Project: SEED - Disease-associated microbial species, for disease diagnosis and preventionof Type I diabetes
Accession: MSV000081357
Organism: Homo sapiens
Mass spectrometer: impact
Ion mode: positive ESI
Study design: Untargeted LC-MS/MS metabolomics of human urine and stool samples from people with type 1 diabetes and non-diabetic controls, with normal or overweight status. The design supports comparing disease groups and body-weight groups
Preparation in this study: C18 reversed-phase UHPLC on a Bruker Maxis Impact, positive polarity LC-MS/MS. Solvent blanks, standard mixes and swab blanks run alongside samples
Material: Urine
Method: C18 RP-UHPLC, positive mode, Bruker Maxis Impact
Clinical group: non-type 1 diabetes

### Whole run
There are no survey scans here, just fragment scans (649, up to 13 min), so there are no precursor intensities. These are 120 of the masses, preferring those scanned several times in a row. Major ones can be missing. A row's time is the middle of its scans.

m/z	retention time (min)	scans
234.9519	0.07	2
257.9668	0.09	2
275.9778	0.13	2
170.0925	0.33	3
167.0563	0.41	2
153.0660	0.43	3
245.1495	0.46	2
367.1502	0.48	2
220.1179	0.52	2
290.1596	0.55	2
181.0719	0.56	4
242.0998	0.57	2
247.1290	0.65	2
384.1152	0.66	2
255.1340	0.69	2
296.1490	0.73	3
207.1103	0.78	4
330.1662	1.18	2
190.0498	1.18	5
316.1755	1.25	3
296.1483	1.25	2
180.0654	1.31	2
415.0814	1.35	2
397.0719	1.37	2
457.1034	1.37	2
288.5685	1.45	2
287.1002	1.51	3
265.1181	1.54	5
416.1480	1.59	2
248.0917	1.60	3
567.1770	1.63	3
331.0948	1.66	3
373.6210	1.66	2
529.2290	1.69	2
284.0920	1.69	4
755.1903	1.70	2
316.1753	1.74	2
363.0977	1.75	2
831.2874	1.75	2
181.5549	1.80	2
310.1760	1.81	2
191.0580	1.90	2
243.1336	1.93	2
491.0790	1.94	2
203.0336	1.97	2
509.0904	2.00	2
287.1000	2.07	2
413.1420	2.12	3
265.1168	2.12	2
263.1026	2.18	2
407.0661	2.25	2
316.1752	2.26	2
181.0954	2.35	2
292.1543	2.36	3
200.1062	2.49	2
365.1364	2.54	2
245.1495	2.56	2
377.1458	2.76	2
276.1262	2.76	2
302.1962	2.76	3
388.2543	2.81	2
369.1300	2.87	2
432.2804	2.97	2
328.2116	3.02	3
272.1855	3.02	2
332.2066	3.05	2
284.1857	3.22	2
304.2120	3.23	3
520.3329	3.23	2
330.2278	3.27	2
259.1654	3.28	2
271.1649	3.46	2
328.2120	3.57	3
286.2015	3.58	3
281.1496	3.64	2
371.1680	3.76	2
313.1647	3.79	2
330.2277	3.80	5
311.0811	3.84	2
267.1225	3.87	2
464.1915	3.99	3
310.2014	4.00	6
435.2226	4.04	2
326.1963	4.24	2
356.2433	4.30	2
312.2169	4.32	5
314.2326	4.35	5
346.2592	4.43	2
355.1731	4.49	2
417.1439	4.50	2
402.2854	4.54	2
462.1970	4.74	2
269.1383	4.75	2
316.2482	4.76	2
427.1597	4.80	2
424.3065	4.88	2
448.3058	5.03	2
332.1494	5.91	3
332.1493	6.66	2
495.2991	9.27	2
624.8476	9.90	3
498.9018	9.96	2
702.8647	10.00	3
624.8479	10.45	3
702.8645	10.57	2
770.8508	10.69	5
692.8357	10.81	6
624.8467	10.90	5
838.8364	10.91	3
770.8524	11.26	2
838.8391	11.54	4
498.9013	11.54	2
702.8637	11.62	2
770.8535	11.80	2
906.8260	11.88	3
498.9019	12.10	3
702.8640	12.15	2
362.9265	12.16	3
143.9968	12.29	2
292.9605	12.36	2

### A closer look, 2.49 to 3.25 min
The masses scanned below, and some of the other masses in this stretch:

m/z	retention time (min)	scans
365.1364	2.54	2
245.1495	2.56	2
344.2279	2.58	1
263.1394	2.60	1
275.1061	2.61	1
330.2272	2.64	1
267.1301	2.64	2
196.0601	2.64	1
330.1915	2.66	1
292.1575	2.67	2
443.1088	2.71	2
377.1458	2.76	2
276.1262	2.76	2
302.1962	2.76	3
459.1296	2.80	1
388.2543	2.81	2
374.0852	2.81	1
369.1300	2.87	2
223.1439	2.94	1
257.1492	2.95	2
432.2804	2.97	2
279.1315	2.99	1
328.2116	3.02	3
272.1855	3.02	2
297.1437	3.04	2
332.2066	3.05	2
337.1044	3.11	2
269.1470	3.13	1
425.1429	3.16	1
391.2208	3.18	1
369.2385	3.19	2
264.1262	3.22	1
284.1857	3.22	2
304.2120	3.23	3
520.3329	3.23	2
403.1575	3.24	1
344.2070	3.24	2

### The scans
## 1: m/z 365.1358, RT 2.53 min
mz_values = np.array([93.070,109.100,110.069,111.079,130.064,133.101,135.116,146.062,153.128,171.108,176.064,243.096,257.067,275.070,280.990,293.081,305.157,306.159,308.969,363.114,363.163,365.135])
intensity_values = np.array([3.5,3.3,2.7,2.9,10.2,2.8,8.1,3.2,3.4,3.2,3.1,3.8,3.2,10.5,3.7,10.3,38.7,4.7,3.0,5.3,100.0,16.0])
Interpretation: Ion formula C20H22NaO5+; adduct and structure open. Another ion of the same compound would help confirm this. Much of the strong signal is not assigned to this ion.

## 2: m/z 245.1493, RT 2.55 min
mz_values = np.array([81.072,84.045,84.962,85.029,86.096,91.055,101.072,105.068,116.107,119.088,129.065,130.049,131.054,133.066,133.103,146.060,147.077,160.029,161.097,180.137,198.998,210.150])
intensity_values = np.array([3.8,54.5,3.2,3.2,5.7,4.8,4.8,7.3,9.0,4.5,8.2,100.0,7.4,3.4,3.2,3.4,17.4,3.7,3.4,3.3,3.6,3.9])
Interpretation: [M+H]+ of C11H20N2O4, probably hexanoylglutamine, CCCCCC(=O)NC(CCC(N)=O)C(=O)O. Estimated probability 0.74.
Ranked candidates for C11H20N2O4 [M+H]+:
hexanoylglutamine, CCCCCC(=O)NC(CCC(N)=O)C(=O)O, p=74%
not listed, p=26%
Peaks:
m/z 84.045 C4H6NO+
m/z 86.096 C5H12N+
m/z 91.055 C7H7+
m/z 101.072 C4H9N2O+
m/z 116.107 C6H14NO+ (*NC(=O)CCCCC)
m/z 129.065 C5H9N2O2+
m/z 130.049 C5H8NO3+ (*C(CCC(N)=O)C(=O)O)
m/z 147.077 C5H11N2O3+ (*NC(CCC(N)=O)C(=O)O)

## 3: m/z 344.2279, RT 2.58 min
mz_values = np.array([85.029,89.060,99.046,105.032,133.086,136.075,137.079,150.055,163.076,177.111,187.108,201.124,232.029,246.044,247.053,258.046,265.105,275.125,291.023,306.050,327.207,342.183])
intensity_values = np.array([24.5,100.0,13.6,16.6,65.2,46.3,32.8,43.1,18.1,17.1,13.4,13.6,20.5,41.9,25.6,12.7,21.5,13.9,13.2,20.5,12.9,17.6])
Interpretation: Ion formula probably C14H34NO8+.

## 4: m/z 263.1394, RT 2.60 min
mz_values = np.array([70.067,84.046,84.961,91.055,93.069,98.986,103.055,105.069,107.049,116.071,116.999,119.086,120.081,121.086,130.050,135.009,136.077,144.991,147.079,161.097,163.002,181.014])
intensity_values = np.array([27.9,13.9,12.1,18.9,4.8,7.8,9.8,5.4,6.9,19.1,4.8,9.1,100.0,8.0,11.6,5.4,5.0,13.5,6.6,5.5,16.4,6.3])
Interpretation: Likely formula C14H18N2O3 ([M+H]+, ion C14H19N2O3+). Estimated probability 0.96.
Peaks:
m/z 91.055 C7H7+
m/z 93.069 C7H9+
m/z 103.055 C8H7+
m/z 105.069 C8H9+
m/z 107.049 C7H7O+
m/z 116.071 C5H10NO2+
m/z 119.086 C9H11+
m/z 120.081 C8H10N+
m/z 130.050 C5H8NO3+

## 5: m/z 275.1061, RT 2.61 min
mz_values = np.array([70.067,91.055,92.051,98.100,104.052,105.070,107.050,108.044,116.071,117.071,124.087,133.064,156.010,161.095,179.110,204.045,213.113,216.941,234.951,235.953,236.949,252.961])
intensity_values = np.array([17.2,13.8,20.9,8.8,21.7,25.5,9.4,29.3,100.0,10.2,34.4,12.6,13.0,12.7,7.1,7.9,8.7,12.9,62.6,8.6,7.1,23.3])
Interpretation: Likely formula C11H18N2O4S ([M+H]+, ion C11H19N2O4S+). Estimated probability 0.79.
Ranked candidates for C11H18N2O4S [M+H]+:
CSCCC(NC=O)C(=O)N1CCCC1C(=O)O (in silico), p=21%
not listed, p=79%
Peaks:
m/z 91.055 C7H7+
m/z 104.052 C4H10NS+
m/z 105.070 C8H9+
m/z 108.044 C6H6NO+
m/z 116.071 C5H10NO2+
m/z 117.071 C9H9+
m/z 133.064 C9H9O+
m/z 179.110 C8H19O2S+ (C3N2O2 lost)
m/z 213.113 C11H17O4+ (H2N2S lost)

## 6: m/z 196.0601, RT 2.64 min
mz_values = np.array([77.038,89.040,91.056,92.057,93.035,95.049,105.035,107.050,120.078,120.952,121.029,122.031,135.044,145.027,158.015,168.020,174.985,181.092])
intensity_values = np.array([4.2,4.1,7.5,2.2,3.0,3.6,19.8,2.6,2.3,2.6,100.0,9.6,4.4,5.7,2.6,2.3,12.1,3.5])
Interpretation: Ion formula C9H10NO4+; adduct and structure open. A better scan would help confirm this. Estimated probability 0.98.
Peaks:
m/z 77.038 C6H5+
m/z 121.029 C7H5O2+ (C2H5NO2 lost)
m/z 135.044 C8H7O2+ (CH3NO2 lost)

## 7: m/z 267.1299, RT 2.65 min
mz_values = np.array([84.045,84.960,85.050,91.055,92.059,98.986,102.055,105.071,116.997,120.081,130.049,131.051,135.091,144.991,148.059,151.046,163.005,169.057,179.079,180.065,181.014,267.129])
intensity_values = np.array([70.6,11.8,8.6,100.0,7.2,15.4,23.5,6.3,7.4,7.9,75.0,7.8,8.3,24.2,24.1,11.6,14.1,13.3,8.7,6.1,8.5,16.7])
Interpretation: By mass alone: 102.055 C4H8NO2+.

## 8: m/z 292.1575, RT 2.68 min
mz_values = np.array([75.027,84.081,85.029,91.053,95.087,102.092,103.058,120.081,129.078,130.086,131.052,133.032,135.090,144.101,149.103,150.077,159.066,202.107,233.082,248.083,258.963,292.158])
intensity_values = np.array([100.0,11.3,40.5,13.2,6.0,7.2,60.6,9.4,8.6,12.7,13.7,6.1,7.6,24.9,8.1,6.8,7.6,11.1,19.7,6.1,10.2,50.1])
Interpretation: Ion formula probably C13H26NO4S+. Estimated probability 0.76.
Peaks:
m/z 75.027 C3H7S+
m/z 84.081 C5H10N+
m/z 85.029 C4H5O2+
m/z 102.092 C5H12NO+
m/z 103.058 C5H11S+
m/z 120.081 C8H10N+
m/z 130.086 C6H12NO2+
m/z 131.052 C6H11OS+
m/z 133.032 C5H9O2S+
m/z 150.077 C5H12NO4+
m/z 159.066 C7H11O4+
m/z 202.107 C9H16NO4+ (C4H10S lost)
m/z 292.158 C13H26NO4S+ (precursor)

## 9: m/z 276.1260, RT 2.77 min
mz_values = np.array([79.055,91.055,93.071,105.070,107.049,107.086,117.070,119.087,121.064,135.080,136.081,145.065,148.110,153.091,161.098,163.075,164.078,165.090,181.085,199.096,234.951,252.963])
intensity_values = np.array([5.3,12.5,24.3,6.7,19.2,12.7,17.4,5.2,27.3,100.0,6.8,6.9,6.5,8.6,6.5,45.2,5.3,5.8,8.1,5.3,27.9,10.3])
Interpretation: Ion formula probably C12H22NO4S+. Estimated probability 0.66.
Peaks:
m/z 79.055 C6H7+
m/z 91.055 C7H7+
m/z 105.070 C8H9+
m/z 107.049 C7H7O+
m/z 107.086 C8H11+
m/z 117.070 C9H9+
m/z 121.064 C8H9O+
m/z 135.080 C9H11O+
m/z 145.065 C10H9O+
m/z 153.091 C9H13O2+
m/z 163.075 C10H11O2+
m/z 199.096 C10H15O4+ (C2H7NS lost)

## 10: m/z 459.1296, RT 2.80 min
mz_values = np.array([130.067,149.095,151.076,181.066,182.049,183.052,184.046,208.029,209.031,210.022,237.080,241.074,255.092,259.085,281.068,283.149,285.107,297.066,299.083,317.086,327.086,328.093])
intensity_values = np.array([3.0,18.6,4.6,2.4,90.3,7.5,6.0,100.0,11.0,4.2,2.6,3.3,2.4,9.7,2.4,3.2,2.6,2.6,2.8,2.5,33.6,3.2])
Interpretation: [M+H]+ of C16H22N6O8S, probably CSc1nc(NC(=O)NC(C(=O)O)C(C)O)c2ncn(C3OC(CO)C(O)C3O)c2n1. Estimated probability 0.71.
Ranked candidates for C16H22N6O8S [M+H]+:
CSc1nc(NC(=O)NC(C(=O)O)C(C)O)c2ncn(C3OC(CO)C(O)C3O)c2n1, p=71%
not listed, p=29%
Peaks:
m/z 184.046 C5H6N5O3+
m/z 208.029 C7H6N5OS+
m/z 210.022 C9H8NO3S+

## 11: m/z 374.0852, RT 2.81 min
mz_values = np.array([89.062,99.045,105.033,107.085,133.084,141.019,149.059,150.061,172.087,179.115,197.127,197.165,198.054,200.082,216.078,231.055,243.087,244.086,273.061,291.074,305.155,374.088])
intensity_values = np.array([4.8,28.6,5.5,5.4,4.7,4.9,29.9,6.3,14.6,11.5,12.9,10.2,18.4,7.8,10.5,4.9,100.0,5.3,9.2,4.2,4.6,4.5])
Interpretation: Likely formula C16H17NO8 ([M+Na]+, ion C16H17NNaO8+). Another ion of the same compound would help confirm this. Estimated probability 0.89.
Peaks:
m/z 99.045 C5H7O2+
m/z 105.033 C7H5O+
m/z 107.085 C8H11+
m/z 141.019 C6H5O4+
m/z 172.087 C10H13NaO+•
m/z 216.078 C14H11NNa+
m/z 243.087 C11H15O6+
m/z 273.061 C11H13O8+
m/z 374.088 C16H17NNaO8+ (precursor)

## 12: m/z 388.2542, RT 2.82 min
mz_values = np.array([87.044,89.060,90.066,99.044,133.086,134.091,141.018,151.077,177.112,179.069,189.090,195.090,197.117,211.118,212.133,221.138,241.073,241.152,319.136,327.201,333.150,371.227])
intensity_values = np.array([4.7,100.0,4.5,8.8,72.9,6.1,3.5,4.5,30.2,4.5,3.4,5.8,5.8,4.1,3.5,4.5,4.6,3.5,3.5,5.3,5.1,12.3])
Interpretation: [M+NH4]+ of C16H34O9, probably Octaethylene glycol, OCCOCCOCCOCCOCCOCCOCCOCCO. Estimated probability 0.88.
Ranked candidates for C16H34O9 [M+NH4]+:
Octaethylene glycol, OCCOCCOCCOCCOCCOCCOCCOCCO, p=88%
not listed, p=12%
Peaks:
m/z 87.044 C4H7O2+
m/z 89.060 C4H9O2+ (*CCOCCO)
m/z 99.044 C5H7O2+
m/z 133.086 C6H13O3+ (*CCOCCOCCO)
m/z 177.112 C8H17O4+ (*CCOCCOCCOCCO)
m/z 197.117 C11H17O3+
m/z 211.118 C8H19O6+
m/z 327.201 C14H31O8+ (*OCCOCCOCCOCCOCCOCCOCCO)
m/z 371.227 C16H35O9+ (NH3 lost)

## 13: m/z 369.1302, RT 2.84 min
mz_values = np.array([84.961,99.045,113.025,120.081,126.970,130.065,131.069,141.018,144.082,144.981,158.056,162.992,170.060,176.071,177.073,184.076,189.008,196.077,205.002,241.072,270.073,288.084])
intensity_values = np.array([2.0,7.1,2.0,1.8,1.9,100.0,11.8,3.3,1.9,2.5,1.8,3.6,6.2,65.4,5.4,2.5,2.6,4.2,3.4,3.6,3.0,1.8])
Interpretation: Elutes with scan 11, and together they fit one molecule, C16H17NO8, as [M+Na]+ there and [M+NH4]+ here. That would make the ion C16H21N2O8+.
Ranked candidates for C16H17NO8 [M+NH4]+:
O=C(O)Cc1cn(C2OC(C(=O)O)C(O)C(O)C2O)c2ccccc12 (in silico), p=13%
Indolylacetylglucuronide, O=C(Cc1c[nH]c2ccccc12)OC1OC(C(=O)O)C(O)C(O)C1O, p=5%
not listed, p=82%
Peaks:
m/z 130.065 C9H8N+
m/z 170.060 C11H8NO+
m/z 176.071 C10H10NO2+
m/z 196.077 C13H10NO+

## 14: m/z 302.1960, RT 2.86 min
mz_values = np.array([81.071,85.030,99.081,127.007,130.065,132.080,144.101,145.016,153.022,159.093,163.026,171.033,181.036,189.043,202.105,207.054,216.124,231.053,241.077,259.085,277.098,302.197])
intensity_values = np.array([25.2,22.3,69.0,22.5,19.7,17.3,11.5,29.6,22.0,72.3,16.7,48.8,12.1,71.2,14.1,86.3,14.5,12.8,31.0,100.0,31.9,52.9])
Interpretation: Ion formula probably C15H28NO5+. A better scan would help confirm this. Much of the strong signal is not assigned to this ion.

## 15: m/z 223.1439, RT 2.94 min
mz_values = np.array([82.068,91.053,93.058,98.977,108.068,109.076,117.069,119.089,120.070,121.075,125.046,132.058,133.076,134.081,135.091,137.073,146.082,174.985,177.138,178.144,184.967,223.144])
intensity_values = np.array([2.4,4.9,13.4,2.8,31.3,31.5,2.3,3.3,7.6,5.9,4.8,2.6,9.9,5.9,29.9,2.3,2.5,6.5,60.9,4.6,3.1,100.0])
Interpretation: Ion formula probably C12H19N2O2+. This spectrum alone may not be enough to confirm it. Estimated probability 0.70.
Peaks:
m/z 91.053 C7H7+
m/z 108.068 C6H8N2+•
m/z 109.076 C6H9N2+
m/z 133.076 C8H9N2+ (C4H10O2 lost)
m/z 135.091 C8H11N2+ (C4H8O2 lost)
m/z 177.138 C11H17N2+ (CH2O2 lost)
m/z 223.144 C12H19N2O2+ (precursor)

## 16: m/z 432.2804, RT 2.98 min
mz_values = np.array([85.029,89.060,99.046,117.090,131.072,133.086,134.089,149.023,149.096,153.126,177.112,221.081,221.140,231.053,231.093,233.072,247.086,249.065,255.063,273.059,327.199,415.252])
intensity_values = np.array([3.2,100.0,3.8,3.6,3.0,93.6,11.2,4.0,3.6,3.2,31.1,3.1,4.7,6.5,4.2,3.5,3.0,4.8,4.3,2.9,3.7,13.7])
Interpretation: [M+NH4]+ of C18H38O10, probably Nonaethylene glycol, OCCOCCOCCOCCOCCOCCOCCOCCOCCO. Estimated probability 0.84.
Ranked candidates for C18H38O10 [M+NH4]+:
Nonaethylene glycol, OCCOCCOCCOCCOCCOCCOCCOCCOCCO, p=84%
not listed, p=16%
Peaks:
m/z 89.060 C4H9O2+ (*CCOCCO)
m/z 133.086 C6H13O3+ (*CCOCCOCCO)
m/z 177.112 C8H17O4+ (*CCOCCOCCOCCO)
m/z 415.252 C18H39O10+ (NH3 lost)

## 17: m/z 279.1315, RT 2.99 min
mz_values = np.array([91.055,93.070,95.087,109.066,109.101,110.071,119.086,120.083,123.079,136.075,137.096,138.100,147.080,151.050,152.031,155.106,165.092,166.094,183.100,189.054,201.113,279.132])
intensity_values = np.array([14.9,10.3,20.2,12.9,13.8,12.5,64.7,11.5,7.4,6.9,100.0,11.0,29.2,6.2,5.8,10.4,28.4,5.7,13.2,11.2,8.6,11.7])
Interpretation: Likely formula C12H20N2O4 ([M+Na]+, ion C12H20N2NaO4+). A better scan would help confirm this. Estimated probability 0.90.
Ranked candidates for C12H20N2O4 [M+Na]+:
5-amino-2-(hept-2-enoylamino)-5-oxopentanoic acid, CCCCC=CC(=O)NC(CCC(N)=O)C(=O)O (in silico), p=11%
N(2)-[(2E)-3-methylhex-2-enoyl]-glutamine, CCCC(C)=CC(=O)NC(CCC(N)=O)C(=O)O, p=3%
not listed, p=86%
Peaks:
m/z 91.055 C7H7+
m/z 93.070 C7H9+
m/z 109.066 C7H9O+
m/z 109.101 C8H13+
m/z 119.086 C9H11+
m/z 137.096 C9H13O+
m/z 147.080 C10H11O+
m/z 151.050 C7H7N2O2+
m/z 152.031 C5H7NNaO3+
m/z 155.106 C9H15O2+
m/z 165.092 C10H13O2+
m/z 183.100 C8H16NaO3+ (C4H4N2O lost)
m/z 201.113 C10H17O4+ (C2H3N2Na lost)
m/z 279.132 C12H20N2NaO4+ (precursor)

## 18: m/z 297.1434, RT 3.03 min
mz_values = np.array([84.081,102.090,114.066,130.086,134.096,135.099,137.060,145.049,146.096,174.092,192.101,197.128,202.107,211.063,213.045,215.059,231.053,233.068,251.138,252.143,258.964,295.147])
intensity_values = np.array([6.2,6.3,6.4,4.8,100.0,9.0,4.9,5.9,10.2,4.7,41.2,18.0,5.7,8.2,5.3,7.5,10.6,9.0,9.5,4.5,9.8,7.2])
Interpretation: Ion formula probably C14H21N2O5+. A better scan would help confirm this. Estimated probability 0.67.
Peaks:
m/z 84.081 C5H10N+
m/z 130.086 C6H12NO2+
m/z 134.096 C9H12N+
m/z 137.060 C8H9O2+
m/z 145.049 C6H9O4+
m/z 146.096 C10H12N+
m/z 174.092 C11H12NO+
m/z 192.101 C11H14NO2+
m/z 197.128 C10H17N2O2+
m/z 202.107 C9H16NO4+ (C5H5NO lost)
m/z 251.138 C13H19N2O3+ (CH2O2 lost)

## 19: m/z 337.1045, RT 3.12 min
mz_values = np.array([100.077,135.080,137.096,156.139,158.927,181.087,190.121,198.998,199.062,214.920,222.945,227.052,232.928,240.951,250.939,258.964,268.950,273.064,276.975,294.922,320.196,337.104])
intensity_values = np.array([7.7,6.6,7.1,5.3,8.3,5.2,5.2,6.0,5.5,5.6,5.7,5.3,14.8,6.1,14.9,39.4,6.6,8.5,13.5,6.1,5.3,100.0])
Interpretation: Ion formula probably C18H18NaO5+. Another ion of the same compound would help confirm this.

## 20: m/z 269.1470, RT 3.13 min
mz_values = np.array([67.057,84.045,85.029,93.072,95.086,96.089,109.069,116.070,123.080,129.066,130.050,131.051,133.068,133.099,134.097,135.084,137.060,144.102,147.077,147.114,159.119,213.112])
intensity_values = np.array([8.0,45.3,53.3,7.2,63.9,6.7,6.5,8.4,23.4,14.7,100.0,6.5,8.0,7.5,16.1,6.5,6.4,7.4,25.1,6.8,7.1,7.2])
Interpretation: Likely formula C13H20N2O4 ([M+H]+, ion C13H21N2O4+). Estimated probability 0.72.
Peaks:
m/z 84.045 C4H6NO+
m/z 85.029 C4H5O2+
m/z 95.086 C7H11+
m/z 116.070 C5H10NO2+
m/z 123.080 C8H11O+
m/z 129.066 C5H9N2O2+
m/z 130.050 C5H8NO3+
m/z 134.097 C9H12N+
m/z 137.060 C8H9O2+
m/z 144.102 C7H14NO2+
m/z 147.077 C5H11N2O3+
m/z 213.112 C11H17O4+ (C2H4N2 lost)

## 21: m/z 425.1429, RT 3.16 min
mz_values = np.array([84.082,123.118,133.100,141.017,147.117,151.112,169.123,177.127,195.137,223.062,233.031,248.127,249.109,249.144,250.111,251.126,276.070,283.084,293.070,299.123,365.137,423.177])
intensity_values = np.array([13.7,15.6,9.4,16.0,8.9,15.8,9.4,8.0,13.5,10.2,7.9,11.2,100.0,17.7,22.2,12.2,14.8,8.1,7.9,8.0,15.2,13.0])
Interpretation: By mass alone: 169.123 C10H17O2+, 151.112 C10H15O+, 147.117 C11H15+. Ranked ion formulas (unconfirmed): C14H26N4O9P+ 0.08.

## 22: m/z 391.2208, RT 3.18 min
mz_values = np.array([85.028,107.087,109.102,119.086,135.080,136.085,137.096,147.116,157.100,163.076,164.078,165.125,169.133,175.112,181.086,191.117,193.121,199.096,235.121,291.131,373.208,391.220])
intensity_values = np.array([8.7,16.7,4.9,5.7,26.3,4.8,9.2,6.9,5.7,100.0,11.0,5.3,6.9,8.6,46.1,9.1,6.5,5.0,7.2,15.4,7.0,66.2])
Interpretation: Ion formula probably C19H32N2NaO5+. Another ion of the same compound would help confirm this. Estimated probability 0.88.
Peaks:
m/z 85.028 C4H5O2+
m/z 107.087 C8H11+
m/z 109.102 C8H13+
m/z 119.086 C9H11+
m/z 135.080 C9H11O+
m/z 137.096 C9H13O+
m/z 163.076 C10H11O2+
m/z 165.125 C9H18NaO+
m/z 169.133 C9H17N2O+
m/z 175.112 C12H15O+
m/z 181.086 C10H13O3+
m/z 191.117 C9H16N2NaO+
m/z 193.121 C10H18NaO2+
m/z 199.096 C10H15O4+
m/z 291.131 C13H20N2NaO4+
m/z 391.220 C19H32N2NaO5+ (precursor)

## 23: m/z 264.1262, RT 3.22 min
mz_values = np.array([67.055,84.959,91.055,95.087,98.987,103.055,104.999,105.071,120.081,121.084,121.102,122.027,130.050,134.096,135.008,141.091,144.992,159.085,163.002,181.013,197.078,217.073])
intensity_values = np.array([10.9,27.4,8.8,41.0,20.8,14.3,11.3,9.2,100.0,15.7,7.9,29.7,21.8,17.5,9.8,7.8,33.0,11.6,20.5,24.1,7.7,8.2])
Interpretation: Ion formula C11H22NO4S+; adduct and structure open. A better scan would help confirm this.

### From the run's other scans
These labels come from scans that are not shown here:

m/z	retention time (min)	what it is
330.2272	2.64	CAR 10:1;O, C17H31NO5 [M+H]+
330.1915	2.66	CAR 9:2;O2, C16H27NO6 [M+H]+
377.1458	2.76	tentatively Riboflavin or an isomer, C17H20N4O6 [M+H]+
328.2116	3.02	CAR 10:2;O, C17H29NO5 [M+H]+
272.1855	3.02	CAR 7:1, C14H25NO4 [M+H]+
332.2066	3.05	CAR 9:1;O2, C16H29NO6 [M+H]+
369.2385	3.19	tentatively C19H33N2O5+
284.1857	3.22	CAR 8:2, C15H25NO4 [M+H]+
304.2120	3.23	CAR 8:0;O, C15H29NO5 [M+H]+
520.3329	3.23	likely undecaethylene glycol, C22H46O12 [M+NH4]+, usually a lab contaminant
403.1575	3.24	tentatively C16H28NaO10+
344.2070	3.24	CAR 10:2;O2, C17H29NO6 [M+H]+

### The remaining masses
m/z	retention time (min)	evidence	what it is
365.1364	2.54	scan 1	probably C20H22NaO5+ (the spectrum may be mixed)
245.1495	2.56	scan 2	likely hexanoylglutamine, C11H20N2O4 [M+H]+
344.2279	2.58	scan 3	tentatively C14H34NO8+
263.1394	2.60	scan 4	probably C14H18N2O3 [M+H]+
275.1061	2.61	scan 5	probably C11H18N2O4S [M+H]+
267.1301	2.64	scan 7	unlabelled
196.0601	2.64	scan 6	probably C9H10NO4+
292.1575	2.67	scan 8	tentatively C13H26NO4S+
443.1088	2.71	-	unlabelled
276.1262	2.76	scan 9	tentatively C12H22NO4S+
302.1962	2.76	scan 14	tentatively C15H28NO5+ (the spectrum may be mixed)
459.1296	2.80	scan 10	likely CSc1nc(NC(=O)NC(C(=O)O)C(C)O)c2ncn(C3OC(CO)C(O)C3O)c2n1, C16H22N6O8S [M+H]+
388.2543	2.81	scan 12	likely Octaethylene glycol, C16H34O9 [M+NH4]+, usually a lab contaminant
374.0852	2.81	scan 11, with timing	probably [M+Na]+ of the molecule that gives 369.1300 (C16H17NO8)
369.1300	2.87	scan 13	probably C16H17NO8 [M+NH4]+
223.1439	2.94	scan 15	tentatively C12H19N2O2+
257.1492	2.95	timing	probably [M+H]+ of the molecule that gives 279.1315 (C12H20N2O4)
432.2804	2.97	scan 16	likely Nonaethylene glycol, C18H38O10 [M+NH4]+, usually a lab contaminant
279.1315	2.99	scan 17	probably C12H20N2O4 [M+Na]+
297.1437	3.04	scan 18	tentatively C14H21N2O5+
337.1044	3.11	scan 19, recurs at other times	tentatively C18H18NaO5+ (perhaps background, or a peak's tail)
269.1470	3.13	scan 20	probably C13H20N2O4 [M+H]+
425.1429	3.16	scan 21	unlabelled
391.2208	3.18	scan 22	tentatively C19H32N2NaO5+
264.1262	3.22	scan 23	probably C11H22NO4S+

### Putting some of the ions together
- At 2.87 min, 2 masses probably come from one molecule, C16H17NO8: 369.1300 [M+NH4]+ and 374.0852 [M+Na]+.
- At 2.99 min, 2 masses probably come from one molecule, C12H20N2O4: 279.1315 [M+Na]+ and 257.1492 [M+H]+.